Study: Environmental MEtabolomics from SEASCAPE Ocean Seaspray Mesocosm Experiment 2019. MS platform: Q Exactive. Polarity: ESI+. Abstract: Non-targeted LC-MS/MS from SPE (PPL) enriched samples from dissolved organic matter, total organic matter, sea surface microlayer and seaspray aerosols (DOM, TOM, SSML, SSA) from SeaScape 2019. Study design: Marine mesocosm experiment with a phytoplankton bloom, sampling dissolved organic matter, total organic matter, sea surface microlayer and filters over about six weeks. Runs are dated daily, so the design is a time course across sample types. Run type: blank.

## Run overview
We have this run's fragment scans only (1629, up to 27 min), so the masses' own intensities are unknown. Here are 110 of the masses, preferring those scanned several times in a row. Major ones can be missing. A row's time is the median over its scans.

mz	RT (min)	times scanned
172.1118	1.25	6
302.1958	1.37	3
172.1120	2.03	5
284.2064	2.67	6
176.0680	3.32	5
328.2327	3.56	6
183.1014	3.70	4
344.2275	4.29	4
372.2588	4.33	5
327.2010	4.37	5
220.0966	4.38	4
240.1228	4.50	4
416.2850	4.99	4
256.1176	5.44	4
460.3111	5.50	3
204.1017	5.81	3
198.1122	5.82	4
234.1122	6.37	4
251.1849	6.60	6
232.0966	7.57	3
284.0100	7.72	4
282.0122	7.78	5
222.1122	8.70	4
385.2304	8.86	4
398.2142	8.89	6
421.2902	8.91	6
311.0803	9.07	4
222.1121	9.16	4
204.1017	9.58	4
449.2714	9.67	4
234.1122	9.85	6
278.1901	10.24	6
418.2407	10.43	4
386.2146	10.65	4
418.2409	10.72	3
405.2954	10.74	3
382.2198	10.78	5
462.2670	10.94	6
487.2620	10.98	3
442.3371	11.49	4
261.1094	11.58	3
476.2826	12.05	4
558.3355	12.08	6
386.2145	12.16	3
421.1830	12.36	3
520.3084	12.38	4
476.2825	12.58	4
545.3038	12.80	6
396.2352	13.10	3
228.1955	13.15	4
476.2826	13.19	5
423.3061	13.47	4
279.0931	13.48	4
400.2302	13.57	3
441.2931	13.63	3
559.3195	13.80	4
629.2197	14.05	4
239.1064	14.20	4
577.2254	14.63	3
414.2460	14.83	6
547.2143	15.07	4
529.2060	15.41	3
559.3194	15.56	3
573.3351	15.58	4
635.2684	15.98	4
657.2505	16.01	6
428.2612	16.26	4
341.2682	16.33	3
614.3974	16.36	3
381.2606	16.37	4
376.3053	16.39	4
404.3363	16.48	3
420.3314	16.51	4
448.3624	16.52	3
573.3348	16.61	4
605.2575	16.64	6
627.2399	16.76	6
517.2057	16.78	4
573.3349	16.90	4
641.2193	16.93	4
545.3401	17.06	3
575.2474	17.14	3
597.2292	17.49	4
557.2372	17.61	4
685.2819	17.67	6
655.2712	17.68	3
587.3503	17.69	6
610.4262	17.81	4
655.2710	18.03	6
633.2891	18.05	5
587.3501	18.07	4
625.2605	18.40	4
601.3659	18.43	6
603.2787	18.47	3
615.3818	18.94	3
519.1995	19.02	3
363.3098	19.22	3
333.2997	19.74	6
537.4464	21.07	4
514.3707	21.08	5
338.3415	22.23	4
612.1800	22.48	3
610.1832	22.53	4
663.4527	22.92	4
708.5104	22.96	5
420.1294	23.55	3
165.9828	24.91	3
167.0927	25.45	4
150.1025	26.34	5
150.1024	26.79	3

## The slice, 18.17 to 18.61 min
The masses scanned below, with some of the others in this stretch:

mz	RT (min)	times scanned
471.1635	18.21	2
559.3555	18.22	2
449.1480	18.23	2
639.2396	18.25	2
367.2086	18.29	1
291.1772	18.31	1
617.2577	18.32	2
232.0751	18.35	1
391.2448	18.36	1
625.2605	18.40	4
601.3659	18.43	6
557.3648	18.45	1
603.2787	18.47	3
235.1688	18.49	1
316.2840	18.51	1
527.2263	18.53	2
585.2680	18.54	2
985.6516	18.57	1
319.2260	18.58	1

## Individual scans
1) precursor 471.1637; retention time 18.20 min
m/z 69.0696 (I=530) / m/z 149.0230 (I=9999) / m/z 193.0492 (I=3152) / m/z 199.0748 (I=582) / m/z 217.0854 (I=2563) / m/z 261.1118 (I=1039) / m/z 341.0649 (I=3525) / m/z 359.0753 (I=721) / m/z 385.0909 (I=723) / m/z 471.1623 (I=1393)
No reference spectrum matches. Candidate ion formulas, none certain: C25H27O9+, score 0.85; C17H31N2O11S+, score 0.10. Under C25H27O9+: peaks explained: 385.0909 C20H17O8+, 359.0753 C18H15O8+, 341.0649 C18H13O7+, 261.1118 C15H17O4+, 217.0854 C13H13O3+, 199.0748 C13H11O2+, 193.0492 C10H9O4+, 149.0230 C8H5O3+, 69.0696 C5H9+.

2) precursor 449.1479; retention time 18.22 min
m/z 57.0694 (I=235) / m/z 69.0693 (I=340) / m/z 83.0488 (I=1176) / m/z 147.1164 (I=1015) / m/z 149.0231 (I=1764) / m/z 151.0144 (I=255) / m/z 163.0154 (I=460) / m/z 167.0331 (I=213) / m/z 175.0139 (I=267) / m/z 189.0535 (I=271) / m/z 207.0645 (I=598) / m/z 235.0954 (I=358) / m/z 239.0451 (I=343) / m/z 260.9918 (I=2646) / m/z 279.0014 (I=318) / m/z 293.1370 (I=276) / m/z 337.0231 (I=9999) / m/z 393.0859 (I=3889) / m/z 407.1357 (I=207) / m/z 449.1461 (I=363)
C19H31O8P2+; most likely C19H30O8P2 as [M+H]+. No structure assigned.
Peak assignments:
- m/z 83.0488 C5H7O+
- m/z 147.1164 C11H15+
- m/z 149.0231 C8H5O3+
- m/z 163.0154 C5H8O4P+
- m/z 207.0645 C11H11O4+
- m/z 260.9918 C5H11O8P2+
- m/z 337.0231 C11H15O8P2+
- m/z 393.0859 C15H23O8P2+
- m/z 449.1461 C19H31O8P2+ (precursor)
Ranked candidates for C19H30O8P2 [M+H]+:
- CC(C)(C)c1ccc(OP2(=O)OCC3(COP(=O)(O)OC3)CO2)c(C(C)(C)C)c1 (51%)
- something else (49%)

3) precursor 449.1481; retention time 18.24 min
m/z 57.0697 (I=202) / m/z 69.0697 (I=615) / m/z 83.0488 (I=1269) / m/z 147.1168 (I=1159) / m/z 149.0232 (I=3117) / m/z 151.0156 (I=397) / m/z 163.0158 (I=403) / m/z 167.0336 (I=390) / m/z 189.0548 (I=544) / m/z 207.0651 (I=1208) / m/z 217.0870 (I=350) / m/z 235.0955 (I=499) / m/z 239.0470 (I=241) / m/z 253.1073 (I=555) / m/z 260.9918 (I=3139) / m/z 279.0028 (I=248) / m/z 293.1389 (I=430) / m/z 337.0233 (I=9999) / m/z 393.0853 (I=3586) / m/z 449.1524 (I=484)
Best ion formula, uncertain: C19H31O8P2+.
Peak assignments:
- m/z 69.0697 C5H9+
- m/z 83.0488 C5H7O+
- m/z 147.1168 C11H15+
- m/z 149.0232 C8H5O3+
- m/z 163.0158 C5H8O4P+
- m/z 189.0548 C11H9O3+
- m/z 207.0651 C11H11O4+
- m/z 235.0955 C13H15O4+
- m/z 253.1073 C13H17O5+
- m/z 260.9918 C5H11O8P2+
- m/z 337.0233 C11H15O8P2+
- m/z 393.0853 C15H23O8P2+
- m/z 449.1524 C19H31O8P2+ (precursor)
Ranked candidates for C19H30O8P2 [M+H]+:
- CC(C)(C)c1ccc(OP2(=O)OCC3(COP(=O)(O)OC3)CO2)c(C(C)(C)C)c1 (51%)
- something else (49%)

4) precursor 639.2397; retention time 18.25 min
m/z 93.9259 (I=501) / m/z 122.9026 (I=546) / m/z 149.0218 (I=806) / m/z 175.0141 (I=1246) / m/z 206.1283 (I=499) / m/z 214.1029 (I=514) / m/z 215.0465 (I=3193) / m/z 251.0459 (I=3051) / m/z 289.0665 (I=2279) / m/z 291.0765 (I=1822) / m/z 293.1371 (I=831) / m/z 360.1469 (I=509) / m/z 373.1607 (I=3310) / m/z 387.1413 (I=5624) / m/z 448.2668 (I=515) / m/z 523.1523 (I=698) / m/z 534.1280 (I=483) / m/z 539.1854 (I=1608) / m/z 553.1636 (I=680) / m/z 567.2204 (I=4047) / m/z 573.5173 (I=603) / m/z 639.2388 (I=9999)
C32H40NaO12+; most likely C32H40O12 as [M+Na]+. No structure assigned.
Peak assignments:
- m/z 215.0465 C14H8NaO+
- m/z 293.1371 C16H21O5+
- m/z 373.1607 C19H26NaO6+
- m/z 387.1413 C19H24NaO7+
- m/z 639.2388 C32H40NaO12+ (precursor)

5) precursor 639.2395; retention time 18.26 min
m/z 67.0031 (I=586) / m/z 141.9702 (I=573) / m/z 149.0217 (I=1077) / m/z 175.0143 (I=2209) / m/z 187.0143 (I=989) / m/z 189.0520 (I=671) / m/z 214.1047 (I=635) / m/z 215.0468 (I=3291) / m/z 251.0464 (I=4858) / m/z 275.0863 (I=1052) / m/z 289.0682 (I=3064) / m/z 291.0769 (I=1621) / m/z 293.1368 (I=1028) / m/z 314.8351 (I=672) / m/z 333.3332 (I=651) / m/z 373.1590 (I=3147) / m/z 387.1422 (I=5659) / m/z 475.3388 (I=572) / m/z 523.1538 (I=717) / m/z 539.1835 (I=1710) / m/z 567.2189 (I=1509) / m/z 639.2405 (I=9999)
C32H40NaO12+; most likely C32H40O12 as [M+Na]+. No structure assigned.
Peak assignments:
- m/z 189.0520 C9H10NaO3+
- m/z 215.0468 C14H8NaO+
- m/z 289.0682 C13H14NaO6+
- m/z 293.1368 C16H21O5+
- m/z 387.1422 C21H23O7+
- m/z 567.2189 C29H36NaO10+
- m/z 639.2405 C32H40NaO12+ (precursor)

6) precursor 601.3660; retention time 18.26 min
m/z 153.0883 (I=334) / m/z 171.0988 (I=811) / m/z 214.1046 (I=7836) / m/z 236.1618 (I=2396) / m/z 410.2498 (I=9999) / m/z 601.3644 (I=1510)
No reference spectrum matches. Candidate ion formulas, none certain: C28H54N2NaO10+, score 0.12.

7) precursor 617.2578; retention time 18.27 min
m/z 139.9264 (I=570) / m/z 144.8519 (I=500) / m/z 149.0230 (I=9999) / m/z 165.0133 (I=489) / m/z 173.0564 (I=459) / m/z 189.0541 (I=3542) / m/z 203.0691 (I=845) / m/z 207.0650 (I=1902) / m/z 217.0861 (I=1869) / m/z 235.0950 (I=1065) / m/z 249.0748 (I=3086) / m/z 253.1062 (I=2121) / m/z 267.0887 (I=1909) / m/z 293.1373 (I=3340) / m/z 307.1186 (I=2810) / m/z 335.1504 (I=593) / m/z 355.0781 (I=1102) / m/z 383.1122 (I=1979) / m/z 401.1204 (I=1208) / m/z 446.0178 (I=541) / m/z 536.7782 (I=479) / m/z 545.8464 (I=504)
Elutes with scan 4, and the two masses fit one molecule, C32H40O12, as [M+Na]+ there and [M+H]+ here. So this ion is probably C32H41O12+.
Peak assignments:
- m/z 149.0230 C8H5O3+
- m/z 189.0541 C11H9O3+
- m/z 203.0691 C12H11O3+
- m/z 207.0650 C11H11O4+
- m/z 217.0861 C13H13O3+
- m/z 249.0748 C13H13O5+
- m/z 253.1062 C13H17O5+
- m/z 293.1373 C16H21O5+
- m/z 383.1122 C21H19O7+

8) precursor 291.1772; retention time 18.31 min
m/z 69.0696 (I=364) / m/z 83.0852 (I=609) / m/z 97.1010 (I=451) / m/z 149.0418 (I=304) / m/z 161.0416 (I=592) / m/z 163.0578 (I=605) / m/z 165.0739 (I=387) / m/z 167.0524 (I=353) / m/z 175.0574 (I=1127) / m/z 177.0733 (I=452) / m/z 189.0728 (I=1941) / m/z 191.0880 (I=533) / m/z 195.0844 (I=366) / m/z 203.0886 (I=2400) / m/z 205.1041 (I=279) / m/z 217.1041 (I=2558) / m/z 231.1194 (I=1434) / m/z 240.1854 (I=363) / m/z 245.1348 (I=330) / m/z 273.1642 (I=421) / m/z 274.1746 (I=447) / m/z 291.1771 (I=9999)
Best ion formula, uncertain: C18H27OS+.
Peak assignments:
- m/z 69.0696 C5H9+
- m/z 83.0852 C6H11+
- m/z 97.1010 C7H13+
- m/z 149.0418 C9H9S+
- m/z 161.0416 C10H9S+
- m/z 163.0578 C10H11S+
- m/z 167.0524 C9H11OS+
- m/z 175.0574 C11H11S+
- m/z 177.0733 C11H13S+
- m/z 189.0728 C12H13S+
- m/z 191.0880 C12H15S+
- m/z 195.0844 C11H15OS+
- m/z 203.0886 C13H15S+
- m/z 205.1041 C13H17S+
- m/z 217.1041 C14H17S+
- m/z 231.1194 C15H19S+
- m/z 245.1348 C16H21S+
- m/z 274.1746 C18H26S+•
- m/z 291.1771 C18H27OS+ (precursor)

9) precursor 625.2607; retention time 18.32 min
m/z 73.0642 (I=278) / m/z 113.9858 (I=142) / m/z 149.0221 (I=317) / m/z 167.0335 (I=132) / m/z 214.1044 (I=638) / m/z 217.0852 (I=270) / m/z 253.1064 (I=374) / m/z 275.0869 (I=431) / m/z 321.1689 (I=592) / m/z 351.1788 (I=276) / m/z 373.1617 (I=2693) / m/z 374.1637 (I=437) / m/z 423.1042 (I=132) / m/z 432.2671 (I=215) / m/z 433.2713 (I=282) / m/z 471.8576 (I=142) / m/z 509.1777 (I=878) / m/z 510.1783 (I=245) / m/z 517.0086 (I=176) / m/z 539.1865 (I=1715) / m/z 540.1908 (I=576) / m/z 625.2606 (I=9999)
Best ion formula, uncertain: C32H42NaO11+.
Peak assignments:
- m/z 73.0642 C4H9O+
- m/z 149.0221 C8H5O3+
- m/z 167.0335 C8H7O4+
- m/z 217.0852 C13H13O3+
- m/z 253.1064 C13H17O5+
- m/z 321.1689 C18H25O5+
- m/z 351.1788 C19H27O6+
- m/z 373.1617 C19H26NaO6+
- m/z 423.1042 C21H20NaO8+
- m/z 509.1777 C26H30NaO9+
- m/z 539.1865 C27H32NaO10+
- m/z 625.2606 C32H42NaO11+ (precursor)

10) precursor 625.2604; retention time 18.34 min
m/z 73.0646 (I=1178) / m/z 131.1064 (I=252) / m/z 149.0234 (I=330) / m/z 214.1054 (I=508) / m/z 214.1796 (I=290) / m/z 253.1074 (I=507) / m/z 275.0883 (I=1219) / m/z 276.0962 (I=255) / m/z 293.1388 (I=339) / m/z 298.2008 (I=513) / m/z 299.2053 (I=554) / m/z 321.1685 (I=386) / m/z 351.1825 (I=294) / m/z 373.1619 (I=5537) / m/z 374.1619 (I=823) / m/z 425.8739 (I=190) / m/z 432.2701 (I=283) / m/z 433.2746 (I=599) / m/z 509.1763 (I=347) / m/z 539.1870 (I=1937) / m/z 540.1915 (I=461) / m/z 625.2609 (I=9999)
Best ion formula, uncertain: C32H42NaO11+.
Peak assignments:
- m/z 73.0646 C4H9O+
- m/z 131.1064 C7H15O2+
- m/z 149.0234 C8H5O3+
- m/z 253.1074 C13H17O5+
- m/z 275.0883 C13H16NaO5+
- m/z 293.1388 C16H21O5+
- m/z 321.1685 C18H25O5+
- m/z 373.1619 C19H26NaO6+
- m/z 509.1763 C26H30NaO9+
- m/z 539.1870 C27H32NaO10+
- m/z 625.2609 C32H42NaO11+ (precursor)

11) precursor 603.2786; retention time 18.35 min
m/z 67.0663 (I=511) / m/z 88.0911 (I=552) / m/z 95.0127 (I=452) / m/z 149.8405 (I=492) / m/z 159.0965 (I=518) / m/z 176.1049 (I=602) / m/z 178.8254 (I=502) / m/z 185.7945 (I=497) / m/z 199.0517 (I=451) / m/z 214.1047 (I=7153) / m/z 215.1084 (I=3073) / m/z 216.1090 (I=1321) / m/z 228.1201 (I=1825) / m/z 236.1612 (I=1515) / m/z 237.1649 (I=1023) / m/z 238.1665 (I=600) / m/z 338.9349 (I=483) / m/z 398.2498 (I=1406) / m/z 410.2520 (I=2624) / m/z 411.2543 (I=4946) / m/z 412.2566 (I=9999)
Best ion formula, uncertain: C32H43O11+. This ion alone may not settle the call. Some main peaks are unassigned, so the spectrum may be mixed.

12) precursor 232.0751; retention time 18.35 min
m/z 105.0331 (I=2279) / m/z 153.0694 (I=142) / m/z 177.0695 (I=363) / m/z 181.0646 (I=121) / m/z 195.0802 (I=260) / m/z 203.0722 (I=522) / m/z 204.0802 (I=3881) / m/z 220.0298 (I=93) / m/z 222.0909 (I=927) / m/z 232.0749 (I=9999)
Likely 2-Cyano-3,3-diphenylacrylic acid, N#CC(C(=O)O)=C(c1ccccc1)c1ccccc1 (C16H11NO2, [M+H-H2O]+). Likely class: Benzene and substituted derivatives.
Peak assignments:
- m/z 105.0331 C7H5O+
- m/z 177.0695 C14H9+
- m/z 203.0722 C15H9N+•
- m/z 204.0802 C15H10N+
- m/z 232.0749 C16H10NO+ (precursor)
Ranked candidates for C16H11NO2 [M+H-H2O]+:
- 2-Cyano-3,3-diphenylacrylic acid, N#CC(C(=O)O)=C(c1ccccc1)c1ccccc1 (80%)
- something else (20%)

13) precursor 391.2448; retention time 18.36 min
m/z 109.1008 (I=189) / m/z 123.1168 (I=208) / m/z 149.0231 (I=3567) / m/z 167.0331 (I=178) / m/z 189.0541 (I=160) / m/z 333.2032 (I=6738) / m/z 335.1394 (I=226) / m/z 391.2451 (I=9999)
C21H36NaO5+; most likely C21H36O5 as [M+Na]+. No structure assigned.
Peak assignments:
- m/z 149.0231 C8H5O3+
- m/z 333.2032 C18H30NaO4+
- m/z 391.2451 C21H36NaO5+ (precursor)

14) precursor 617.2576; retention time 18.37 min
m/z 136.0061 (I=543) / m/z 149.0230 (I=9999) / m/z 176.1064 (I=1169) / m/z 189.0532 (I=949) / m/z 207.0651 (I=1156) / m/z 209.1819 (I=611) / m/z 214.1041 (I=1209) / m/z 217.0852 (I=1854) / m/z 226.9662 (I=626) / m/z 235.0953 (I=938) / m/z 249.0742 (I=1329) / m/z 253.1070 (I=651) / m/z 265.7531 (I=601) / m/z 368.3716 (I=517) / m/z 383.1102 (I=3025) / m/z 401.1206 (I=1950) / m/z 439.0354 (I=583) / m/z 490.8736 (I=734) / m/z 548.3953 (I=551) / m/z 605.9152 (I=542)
Elutes with scan 4, and the two masses fit one molecule, C32H40O12, as [M+Na]+ there and [M+H]+ here. That would make the ion C32H41O12+.
Peak assignments:
- m/z 149.0230 C8H5O3+
- m/z 207.0651 C11H11O4+
- m/z 217.0852 C13H13O3+
- m/z 235.0953 C13H15O4+
- m/z 253.1070 C13H17O5+

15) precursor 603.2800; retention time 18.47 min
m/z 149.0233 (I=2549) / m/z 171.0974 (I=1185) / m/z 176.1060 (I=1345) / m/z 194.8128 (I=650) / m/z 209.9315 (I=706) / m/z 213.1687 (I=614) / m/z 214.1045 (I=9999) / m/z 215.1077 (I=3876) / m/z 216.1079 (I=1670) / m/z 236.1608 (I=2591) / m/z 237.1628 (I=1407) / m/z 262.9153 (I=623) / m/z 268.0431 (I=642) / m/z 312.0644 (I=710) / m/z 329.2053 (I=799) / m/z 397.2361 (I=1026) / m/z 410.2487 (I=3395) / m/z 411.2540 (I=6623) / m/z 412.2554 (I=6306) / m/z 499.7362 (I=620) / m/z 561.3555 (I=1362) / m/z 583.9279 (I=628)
The ion is C32H43O11+. This ion alone may not settle the call.

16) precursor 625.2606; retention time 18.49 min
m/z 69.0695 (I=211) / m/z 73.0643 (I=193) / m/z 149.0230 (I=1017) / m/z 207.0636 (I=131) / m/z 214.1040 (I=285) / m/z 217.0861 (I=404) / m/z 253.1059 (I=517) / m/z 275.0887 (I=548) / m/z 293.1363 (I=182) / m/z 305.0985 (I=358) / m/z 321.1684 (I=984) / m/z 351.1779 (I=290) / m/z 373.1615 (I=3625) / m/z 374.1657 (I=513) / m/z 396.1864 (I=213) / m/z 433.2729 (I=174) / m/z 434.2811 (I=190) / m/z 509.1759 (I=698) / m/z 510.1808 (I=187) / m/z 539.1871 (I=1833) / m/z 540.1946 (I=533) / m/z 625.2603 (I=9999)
Best ion formula, uncertain: C32H42NaO11+.
Peak assignments:
- m/z 69.0695 C5H9+
- m/z 73.0643 C4H9O+
- m/z 149.0230 C8H5O3+
- m/z 217.0861 C13H13O3+
- m/z 253.1059 C13H17O5+
- m/z 275.0887 C13H16NaO5+
- m/z 293.1363 C14H22NaO5+
- m/z 305.0985 C14H18NaO6+
- m/z 321.1684 C18H25O5+
- m/z 351.1779 C17H28NaO6+
- m/z 373.1615 C19H26NaO6+
- m/z 433.2729 C29H37O3+
- m/z 509.1759 C26H30NaO9+
- m/z 539.1871 C27H32NaO10+
- m/z 540.1946 C27H33NaO10+•
- m/z 625.2603 C32H42NaO11+ (precursor)

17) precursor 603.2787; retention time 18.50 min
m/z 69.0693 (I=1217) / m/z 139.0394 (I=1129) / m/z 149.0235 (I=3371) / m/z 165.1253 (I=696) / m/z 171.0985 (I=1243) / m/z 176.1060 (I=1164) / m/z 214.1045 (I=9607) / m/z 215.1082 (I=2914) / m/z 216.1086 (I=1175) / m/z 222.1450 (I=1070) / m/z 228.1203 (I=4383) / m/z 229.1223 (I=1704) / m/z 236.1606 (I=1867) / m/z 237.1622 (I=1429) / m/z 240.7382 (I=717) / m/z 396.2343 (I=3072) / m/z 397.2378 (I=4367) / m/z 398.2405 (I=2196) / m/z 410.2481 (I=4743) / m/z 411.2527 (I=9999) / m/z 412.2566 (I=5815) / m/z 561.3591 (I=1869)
The ion is C32H43O11+. This ion alone may not settle the call.

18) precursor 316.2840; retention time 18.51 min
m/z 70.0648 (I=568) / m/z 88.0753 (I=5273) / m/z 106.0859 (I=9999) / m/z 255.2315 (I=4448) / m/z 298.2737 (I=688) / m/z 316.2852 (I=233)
Likely N,N-bis(2-hydroxyethyl)tetradecanamide, CCCCCCCCCCCCCC(=O)N(CCO)CCO or a close isomer (C18H37NO3, [M+H]+). Likely class: Fatty Acyls.
Peak assignments:
- m/z 70.0648 C4H8N+
- m/z 88.0753 C4H10NO+
- m/z 106.0859 C4H12NO2+
- m/z 255.2315 C16H31O2+
- m/z 298.2737 C18H36NO2+
- m/z 316.2852 C18H38NO3+ (precursor)

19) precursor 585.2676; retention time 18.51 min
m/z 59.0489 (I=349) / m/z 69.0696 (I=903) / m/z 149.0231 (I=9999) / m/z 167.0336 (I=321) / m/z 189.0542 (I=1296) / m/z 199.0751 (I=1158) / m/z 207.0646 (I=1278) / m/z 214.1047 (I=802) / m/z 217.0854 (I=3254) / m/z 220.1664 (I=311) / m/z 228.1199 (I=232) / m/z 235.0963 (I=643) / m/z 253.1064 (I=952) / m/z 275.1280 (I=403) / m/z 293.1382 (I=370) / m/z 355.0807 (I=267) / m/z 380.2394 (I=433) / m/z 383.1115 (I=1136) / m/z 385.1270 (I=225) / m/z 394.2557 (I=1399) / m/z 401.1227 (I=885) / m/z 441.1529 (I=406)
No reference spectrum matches. Candidate ion formulas, none certain: C32H41O10+, score 0.54. The first would be C32H40O10 as [M+H]+. Under C32H41O10+: fragment formulas: 441.1529 C24H25O8+, 401.1227 C21H21O8+, 383.1115 C21H19O7+, 275.1280 C16H19O4+, 253.1064 C13H17O5+, 235.0963 C13H15O4+, 217.0854 C13H13O3+, 207.0646 C11H11O4+, 199.0751 C13H11O2+, 189.0542 C11H9O3+, 149.0231 C8H5O3+, 69.0696 C5H9+.

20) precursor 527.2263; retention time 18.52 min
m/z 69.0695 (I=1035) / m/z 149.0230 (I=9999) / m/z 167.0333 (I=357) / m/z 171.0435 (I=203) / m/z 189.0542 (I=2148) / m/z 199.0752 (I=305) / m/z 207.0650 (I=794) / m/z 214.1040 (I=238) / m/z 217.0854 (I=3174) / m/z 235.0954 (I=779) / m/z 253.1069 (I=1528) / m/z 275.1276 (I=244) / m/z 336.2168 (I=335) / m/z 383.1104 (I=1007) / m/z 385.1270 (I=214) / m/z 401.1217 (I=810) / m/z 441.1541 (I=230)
Best ion formula, uncertain: C29H35O9+.
Peak assignments:
- m/z 69.0695 C5H9+
- m/z 149.0230 C8H5O3+
- m/z 189.0542 C11H9O3+
- m/z 207.0650 C11H11O4+
- m/z 217.0854 C13H13O3+
- m/z 235.0954 C13H15O4+
- m/z 253.1069 C13H17O5+
- m/z 401.1217 C21H21O8+

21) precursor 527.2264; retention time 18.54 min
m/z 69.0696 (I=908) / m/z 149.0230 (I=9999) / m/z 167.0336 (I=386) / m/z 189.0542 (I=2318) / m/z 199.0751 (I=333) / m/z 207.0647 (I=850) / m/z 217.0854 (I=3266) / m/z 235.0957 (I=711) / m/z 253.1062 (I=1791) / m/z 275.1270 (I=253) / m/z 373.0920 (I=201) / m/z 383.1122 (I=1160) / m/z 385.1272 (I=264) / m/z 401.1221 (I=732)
Best ion formula, uncertain: C29H35O9+.
Peak assignments:
- m/z 69.0696 C5H9+
- m/z 149.0230 C8H5O3+
- m/z 189.0542 C11H9O3+
- m/z 207.0647 C11H11O4+
- m/z 217.0854 C13H13O3+
- m/z 235.0957 C13H15O4+
- m/z 253.1062 C13H17O5+
- m/z 383.1122 C21H19O7+
- m/z 401.1221 C21H21O8+

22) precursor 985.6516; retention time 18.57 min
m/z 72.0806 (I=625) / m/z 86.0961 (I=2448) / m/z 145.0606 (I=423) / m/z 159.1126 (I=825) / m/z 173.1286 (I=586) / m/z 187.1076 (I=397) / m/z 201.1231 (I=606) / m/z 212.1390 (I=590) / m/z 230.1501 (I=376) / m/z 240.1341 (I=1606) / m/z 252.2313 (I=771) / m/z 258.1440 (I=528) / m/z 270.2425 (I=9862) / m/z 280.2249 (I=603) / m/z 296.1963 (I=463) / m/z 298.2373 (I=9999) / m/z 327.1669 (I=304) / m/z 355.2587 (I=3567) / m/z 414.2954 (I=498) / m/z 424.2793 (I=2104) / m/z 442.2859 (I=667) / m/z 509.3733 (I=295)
Best ion formula, uncertain: C48H89N8O13+.
Peak assignments:
- m/z 72.0806 C4H10N+
- m/z 86.0961 C5H12N+
- m/z 145.0606 C5H9N2O3+
- m/z 159.1126 C7H15N2O2+
- m/z 173.1286 C8H17N2O2+
- m/z 201.1231 C9H17N2O3+
- m/z 212.1390 C10H18N3O2+
- m/z 240.1341 C11H18N3O3+
- m/z 252.2313 C16H30NO+
- m/z 258.1440 C11H20N3O4+
- m/z 270.2425 C16H32NO2+
- m/z 296.1963 C15H26N3O3+
- m/z 298.2373 C17H32NO3+
- m/z 424.2793 C22H38N3O5+

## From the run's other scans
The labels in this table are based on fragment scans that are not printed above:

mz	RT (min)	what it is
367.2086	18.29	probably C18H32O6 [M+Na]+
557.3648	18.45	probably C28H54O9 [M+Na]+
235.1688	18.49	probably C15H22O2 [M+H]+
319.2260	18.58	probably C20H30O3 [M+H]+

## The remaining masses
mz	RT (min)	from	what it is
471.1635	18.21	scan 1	unassigned
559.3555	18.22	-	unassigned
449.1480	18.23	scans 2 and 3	probably C19H30O8P2 [M+H]+
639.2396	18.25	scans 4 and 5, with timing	probably [M+Na]+ of the molecule that gives 617.2577 (C32H40O12)
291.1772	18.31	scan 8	tentatively C18H27OS+
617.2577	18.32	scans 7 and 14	probably C32H40O12 [M+H]+
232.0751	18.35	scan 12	likely 2-Cyano-3,3-diphenylacrylic acid, C16H11NO2 [M+H-H2O]+
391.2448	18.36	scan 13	probably C21H36O5 [M+Na]+
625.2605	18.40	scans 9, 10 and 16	tentatively C32H42NaO11+
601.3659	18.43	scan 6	unassigned
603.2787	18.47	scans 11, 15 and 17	tentatively C32H43O11+ (the spectrum may be mixed)
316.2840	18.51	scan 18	likely N,N-bis(2-hydroxyethyl)tetradecanamide or an isomer, C18H37NO3 [M+H]+, usually a lab contaminant
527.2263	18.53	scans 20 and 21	tentatively C29H35O9+
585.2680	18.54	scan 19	unassigned
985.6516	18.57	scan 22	tentatively C48H89N8O13+

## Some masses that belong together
- At 18.32 min, 2 masses probably come from one molecule, C32H40O12: 617.2577 [M+H]+ and 639.2396 [M+Na]+.